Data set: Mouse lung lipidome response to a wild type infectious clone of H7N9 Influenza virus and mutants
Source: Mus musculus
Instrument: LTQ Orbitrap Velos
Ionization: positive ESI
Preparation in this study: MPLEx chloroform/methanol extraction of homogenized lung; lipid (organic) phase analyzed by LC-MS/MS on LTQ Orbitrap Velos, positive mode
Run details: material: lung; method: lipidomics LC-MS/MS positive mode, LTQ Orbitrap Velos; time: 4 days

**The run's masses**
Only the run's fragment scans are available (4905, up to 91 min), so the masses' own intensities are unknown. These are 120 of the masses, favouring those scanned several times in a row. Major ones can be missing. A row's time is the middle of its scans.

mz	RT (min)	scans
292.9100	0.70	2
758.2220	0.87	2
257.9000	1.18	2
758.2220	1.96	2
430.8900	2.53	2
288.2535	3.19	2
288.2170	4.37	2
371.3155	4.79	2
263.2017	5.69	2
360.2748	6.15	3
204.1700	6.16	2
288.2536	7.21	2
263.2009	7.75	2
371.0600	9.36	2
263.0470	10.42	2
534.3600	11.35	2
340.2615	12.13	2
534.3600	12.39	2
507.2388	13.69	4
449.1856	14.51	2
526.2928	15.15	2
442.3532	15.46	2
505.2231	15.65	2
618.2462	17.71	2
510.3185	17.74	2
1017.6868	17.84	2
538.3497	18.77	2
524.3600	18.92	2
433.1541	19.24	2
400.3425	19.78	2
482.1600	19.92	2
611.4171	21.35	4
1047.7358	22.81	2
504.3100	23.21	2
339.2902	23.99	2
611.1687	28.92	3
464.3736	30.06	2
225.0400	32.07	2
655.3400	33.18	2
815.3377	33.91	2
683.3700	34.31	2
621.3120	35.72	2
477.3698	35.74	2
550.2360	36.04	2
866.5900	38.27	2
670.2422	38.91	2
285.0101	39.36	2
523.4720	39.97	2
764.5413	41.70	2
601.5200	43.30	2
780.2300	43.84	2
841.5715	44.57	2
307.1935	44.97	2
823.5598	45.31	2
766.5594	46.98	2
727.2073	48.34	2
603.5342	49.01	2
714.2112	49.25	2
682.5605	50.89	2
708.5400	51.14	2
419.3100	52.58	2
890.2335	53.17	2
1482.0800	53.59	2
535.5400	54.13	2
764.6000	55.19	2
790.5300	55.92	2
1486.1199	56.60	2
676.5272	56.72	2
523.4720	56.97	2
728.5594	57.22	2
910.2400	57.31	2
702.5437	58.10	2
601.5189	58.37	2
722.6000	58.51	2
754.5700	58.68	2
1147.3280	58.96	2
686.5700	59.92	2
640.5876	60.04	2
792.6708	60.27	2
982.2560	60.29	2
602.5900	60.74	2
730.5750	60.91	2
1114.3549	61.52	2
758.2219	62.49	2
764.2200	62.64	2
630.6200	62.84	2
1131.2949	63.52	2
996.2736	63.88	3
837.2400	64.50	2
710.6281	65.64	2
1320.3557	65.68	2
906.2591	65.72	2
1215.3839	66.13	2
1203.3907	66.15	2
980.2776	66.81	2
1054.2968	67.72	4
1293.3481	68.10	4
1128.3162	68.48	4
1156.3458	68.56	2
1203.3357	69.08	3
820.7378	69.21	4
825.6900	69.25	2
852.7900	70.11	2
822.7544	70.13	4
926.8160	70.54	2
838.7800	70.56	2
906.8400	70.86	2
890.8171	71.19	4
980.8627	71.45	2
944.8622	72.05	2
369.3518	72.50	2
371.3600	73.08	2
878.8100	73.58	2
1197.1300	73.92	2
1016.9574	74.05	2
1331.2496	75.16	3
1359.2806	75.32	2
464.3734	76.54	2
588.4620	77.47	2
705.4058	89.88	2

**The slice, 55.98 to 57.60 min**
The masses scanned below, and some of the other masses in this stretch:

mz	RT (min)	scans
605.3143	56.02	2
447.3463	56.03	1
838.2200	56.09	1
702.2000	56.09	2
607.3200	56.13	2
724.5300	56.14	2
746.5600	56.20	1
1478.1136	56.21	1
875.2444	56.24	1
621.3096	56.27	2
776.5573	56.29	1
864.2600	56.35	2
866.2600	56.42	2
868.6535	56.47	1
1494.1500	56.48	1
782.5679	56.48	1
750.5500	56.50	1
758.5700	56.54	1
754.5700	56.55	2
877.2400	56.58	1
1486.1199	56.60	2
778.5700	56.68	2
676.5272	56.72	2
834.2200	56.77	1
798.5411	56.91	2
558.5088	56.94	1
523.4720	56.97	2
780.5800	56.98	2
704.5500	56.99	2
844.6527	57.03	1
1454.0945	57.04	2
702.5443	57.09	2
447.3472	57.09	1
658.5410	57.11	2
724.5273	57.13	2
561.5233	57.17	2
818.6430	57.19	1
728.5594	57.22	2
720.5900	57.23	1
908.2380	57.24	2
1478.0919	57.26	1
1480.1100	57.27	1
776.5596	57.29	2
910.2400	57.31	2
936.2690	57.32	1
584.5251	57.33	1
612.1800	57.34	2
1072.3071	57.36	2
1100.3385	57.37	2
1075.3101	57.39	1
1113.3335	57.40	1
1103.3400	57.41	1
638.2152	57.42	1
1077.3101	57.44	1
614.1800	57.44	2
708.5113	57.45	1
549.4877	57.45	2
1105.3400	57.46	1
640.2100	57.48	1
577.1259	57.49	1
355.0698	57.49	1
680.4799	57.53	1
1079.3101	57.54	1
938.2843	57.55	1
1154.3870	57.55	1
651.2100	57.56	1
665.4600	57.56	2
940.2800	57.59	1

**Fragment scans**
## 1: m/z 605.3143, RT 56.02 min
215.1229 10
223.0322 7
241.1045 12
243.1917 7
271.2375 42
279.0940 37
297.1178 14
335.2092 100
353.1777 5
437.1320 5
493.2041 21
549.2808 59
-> The ion is C33H51O6P2+. A better scan would help confirm this.

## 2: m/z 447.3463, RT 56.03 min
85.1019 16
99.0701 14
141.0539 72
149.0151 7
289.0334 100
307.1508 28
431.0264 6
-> Ion formula probably C28H47O4+. A better scan would help confirm this. Much of the strong signal is not assigned to this ion.

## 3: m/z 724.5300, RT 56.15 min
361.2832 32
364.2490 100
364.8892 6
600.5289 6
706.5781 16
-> The ion is C41H75NO7P+. A better scan would help confirm this.
Fragment ions: m/z 364.2490 C21H34NO4+

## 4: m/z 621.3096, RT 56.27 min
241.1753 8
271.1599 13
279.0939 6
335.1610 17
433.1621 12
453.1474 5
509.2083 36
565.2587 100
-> The ion is C33H51O7P2+. A better scan would help confirm this.

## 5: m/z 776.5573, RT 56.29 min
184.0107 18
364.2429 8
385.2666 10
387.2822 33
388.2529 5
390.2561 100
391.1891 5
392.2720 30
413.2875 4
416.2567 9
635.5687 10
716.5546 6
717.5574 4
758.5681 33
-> Ion formula probably C45H79NO7P+.
Fragment ions: m/z 391.1891 C18H32O7P+; m/z 416.2567 C21H39NO5P+; m/z 717.5574 C44H78O5P+ loss of CHNO2

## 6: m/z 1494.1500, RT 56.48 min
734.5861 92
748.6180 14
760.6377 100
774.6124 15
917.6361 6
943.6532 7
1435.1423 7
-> Ion formula probably C80H164N2NaO16P2+. Another ion of the same compound would help confirm this. Much of the strong signal is not assigned to this ion.

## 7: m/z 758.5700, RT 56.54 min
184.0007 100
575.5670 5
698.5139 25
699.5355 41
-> Likely the lipid PC 34:2 (C42H80NO8P, [M+H]+).
Fragment ions: m/z 184.0007 C3H7NO6P+; m/z 698.5139 C39H73NO7P+ loss of C3H8O; m/z 699.5355 C40H76O7P+ loss of C2H5NO

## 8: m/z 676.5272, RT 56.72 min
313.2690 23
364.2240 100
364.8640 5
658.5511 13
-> C37H75NO7P+; most likely C37H74NO7P as [M+H]+. No structure assigned. A better scan would help confirm this.
Fragment ions: m/z 364.2240 C17H35NO5P+

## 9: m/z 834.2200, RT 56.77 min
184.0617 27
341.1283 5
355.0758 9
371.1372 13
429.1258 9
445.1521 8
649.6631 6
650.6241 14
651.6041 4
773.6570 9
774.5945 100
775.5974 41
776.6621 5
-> Reads as siloxane background ion. A better scan would help confirm this.

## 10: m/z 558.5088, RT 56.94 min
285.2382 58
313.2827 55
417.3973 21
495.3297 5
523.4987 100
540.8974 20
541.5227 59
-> Ion formula probably C33H68NO5+.

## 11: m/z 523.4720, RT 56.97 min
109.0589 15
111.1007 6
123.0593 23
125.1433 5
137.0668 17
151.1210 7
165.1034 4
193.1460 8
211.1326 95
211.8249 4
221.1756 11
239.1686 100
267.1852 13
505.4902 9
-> The ion is C33H63O4+. A better scan would help confirm this.

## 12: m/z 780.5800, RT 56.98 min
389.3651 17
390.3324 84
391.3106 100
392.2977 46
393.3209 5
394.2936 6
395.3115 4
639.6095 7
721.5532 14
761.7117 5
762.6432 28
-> Ion formula probably C45H81NO7P+. What was isolated is the M+2 isotope of that ion.

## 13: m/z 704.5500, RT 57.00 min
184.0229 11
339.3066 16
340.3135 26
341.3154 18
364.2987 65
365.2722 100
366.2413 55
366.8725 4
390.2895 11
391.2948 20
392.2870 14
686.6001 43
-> Ion formula probably C39H77NO7P+. What was isolated is the M+2 isotope of that ion.

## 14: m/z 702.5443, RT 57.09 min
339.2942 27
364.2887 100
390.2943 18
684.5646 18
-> Ion formula probably C39H77NO7P+. A better scan would help confirm this.

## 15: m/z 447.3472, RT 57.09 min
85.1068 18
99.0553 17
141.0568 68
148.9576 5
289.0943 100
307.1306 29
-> Ion formula probably C28H47O4+. A better scan would help confirm this. Much of the strong signal is not assigned to this ion.

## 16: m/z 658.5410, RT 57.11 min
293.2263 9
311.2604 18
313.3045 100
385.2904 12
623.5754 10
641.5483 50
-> The ion is C41H72NO5+. A better scan would help confirm this. Much of the strong signal is not assigned to this ion.

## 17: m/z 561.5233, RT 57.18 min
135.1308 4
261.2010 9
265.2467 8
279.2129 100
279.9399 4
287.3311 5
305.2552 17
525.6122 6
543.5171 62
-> Ion formula probably C37H69O3+. A better scan would help confirm this.

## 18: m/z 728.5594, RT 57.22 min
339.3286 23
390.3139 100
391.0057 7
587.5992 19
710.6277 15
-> Ion formula probably C41H79NO7P+. Likely class: Glycerophospholipids. A better scan would help confirm this.
Fragment ions: m/z 390.3139 C21H45NO3P+

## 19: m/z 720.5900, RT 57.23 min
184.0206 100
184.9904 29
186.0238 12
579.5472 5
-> Ion formula probably C40H83NO7P+. Another ion of the same compound would help confirm this. Much of the strong signal is not assigned to this ion.

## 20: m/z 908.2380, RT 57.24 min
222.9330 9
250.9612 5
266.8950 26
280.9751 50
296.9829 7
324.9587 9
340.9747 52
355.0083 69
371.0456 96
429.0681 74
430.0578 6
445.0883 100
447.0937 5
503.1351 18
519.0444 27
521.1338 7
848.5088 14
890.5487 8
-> Reads as siloxane background ion. A better scan would help confirm this.

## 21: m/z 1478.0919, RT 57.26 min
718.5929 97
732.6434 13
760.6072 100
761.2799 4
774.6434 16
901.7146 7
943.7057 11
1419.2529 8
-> The ion is C82H156N2NaO14P2+. Another ion of the same compound would help confirm this. Much of the strong signal is not assigned to this ion.

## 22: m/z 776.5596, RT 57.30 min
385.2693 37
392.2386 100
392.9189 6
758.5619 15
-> Ion formula probably C45H79NO7P+.
Fragment ions: m/z 392.2386 C29H30N+

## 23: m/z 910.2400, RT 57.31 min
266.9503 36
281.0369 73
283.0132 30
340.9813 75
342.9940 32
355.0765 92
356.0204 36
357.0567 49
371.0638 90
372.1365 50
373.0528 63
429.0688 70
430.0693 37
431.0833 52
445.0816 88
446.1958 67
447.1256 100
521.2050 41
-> Reads as siloxane background ion. A better scan would help confirm this.

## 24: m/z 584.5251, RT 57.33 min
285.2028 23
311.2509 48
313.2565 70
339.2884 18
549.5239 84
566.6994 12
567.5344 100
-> Ion formula probably C35H70NO5+. Much of the strong signal is not assigned to this ion.

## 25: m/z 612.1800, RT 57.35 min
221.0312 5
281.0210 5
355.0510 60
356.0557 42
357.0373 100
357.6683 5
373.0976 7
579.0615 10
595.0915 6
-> Reads as siloxane background ion. A better scan would help confirm this.

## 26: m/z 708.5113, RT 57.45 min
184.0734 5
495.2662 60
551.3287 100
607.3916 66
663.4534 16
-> Tentative formulas, best first: C44H71NO4P+, score 0.10. Mass differences fit C2H7N to 663.4534.

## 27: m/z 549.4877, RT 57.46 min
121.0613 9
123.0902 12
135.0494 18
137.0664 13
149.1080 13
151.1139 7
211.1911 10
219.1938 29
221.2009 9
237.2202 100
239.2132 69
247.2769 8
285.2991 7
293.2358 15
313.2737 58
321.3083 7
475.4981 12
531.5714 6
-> The ion is C35H65O4+. A better scan would help confirm this.

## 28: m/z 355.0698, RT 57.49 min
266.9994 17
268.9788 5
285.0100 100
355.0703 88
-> Reads as siloxane background ion.

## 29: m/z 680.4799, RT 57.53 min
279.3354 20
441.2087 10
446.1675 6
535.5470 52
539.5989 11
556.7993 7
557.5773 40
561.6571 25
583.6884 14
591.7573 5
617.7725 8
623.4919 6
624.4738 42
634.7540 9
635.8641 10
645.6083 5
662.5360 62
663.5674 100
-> Ion formula probably C42H67NO4P+. Another ion of the same compound would help confirm this. Much of the strong signal is not assigned to this ion.

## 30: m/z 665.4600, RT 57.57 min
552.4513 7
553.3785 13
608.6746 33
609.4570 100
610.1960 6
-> Ion formula probably C42H64O4P+. What was isolated is the M+2 isotope of that ion.

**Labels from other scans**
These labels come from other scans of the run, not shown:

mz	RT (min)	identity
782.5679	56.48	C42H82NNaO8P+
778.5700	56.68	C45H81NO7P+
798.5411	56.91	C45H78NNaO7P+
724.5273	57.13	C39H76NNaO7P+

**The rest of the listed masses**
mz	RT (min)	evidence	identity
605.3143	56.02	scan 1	probably C33H51O6P2+
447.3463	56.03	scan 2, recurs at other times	tentatively C28H47O4+ (the spectrum may be mixed) (perhaps background, or a peak's tail)
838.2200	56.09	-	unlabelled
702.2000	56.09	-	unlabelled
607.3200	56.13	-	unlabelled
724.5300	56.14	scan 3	probably C41H75NO7P+
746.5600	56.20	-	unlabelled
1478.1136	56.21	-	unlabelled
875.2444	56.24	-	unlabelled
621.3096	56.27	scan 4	probably C33H51O7P2+
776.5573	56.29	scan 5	tentatively C45H79NO7P+
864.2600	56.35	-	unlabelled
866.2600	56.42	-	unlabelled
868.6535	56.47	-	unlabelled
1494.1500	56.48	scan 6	tentatively C80H164N2NaO16P2+ (the spectrum may be mixed)
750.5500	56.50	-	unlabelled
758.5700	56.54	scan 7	likely PC 34:2, C42H80NO8P [M+H]+
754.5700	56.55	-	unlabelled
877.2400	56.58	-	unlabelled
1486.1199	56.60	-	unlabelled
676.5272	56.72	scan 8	probably C37H74NO7P [M+H]+
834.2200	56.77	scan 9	probably a siloxane background ion
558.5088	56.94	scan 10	tentatively C33H68NO5+
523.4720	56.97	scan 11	probably C33H63O4+
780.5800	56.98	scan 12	perhaps an isotope peak of C45H81NO7P+
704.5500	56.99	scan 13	perhaps an isotope peak of C39H77NO7P+
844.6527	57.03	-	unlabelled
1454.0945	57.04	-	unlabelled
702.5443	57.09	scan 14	tentatively C39H77NO7P+
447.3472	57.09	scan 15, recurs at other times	tentatively C28H47O4+ (the spectrum may be mixed) (perhaps background, or a peak's tail)
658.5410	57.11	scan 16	probably C41H72NO5+ (the spectrum may be mixed)
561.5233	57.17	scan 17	tentatively C37H69O3+
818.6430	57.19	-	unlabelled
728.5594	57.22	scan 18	tentatively C41H79NO7P+
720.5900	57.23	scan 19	tentatively C40H83NO7P+ (the spectrum may be mixed)
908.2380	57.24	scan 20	probably a siloxane background ion
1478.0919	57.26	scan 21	probably C82H156N2NaO14P2+ (the spectrum may be mixed)
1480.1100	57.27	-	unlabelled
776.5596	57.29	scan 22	tentatively C45H79NO7P+
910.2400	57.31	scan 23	probably a siloxane background ion
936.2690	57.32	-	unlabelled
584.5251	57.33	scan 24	tentatively C35H70NO5+ (the spectrum may be mixed)
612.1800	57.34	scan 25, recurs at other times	probably a siloxane background ion (perhaps background, or a peak's tail)
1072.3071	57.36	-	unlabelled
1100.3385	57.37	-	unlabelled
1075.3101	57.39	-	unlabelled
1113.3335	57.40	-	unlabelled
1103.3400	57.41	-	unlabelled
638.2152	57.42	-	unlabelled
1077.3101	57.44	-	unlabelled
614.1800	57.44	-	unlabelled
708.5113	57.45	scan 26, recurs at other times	unlabelled (perhaps background, or a peak's tail)
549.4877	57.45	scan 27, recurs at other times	probably C35H65O4+ (perhaps background, or a peak's tail)
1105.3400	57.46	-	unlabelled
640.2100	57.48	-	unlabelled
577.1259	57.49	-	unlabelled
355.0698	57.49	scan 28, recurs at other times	probably a siloxane background ion (perhaps background, or a peak's tail)
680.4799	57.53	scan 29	tentatively C42H67NO4P+ (the spectrum may be mixed)
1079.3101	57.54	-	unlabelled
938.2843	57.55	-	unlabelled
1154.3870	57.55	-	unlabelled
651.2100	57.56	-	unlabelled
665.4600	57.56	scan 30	perhaps an isotope peak of C42H64O4P+
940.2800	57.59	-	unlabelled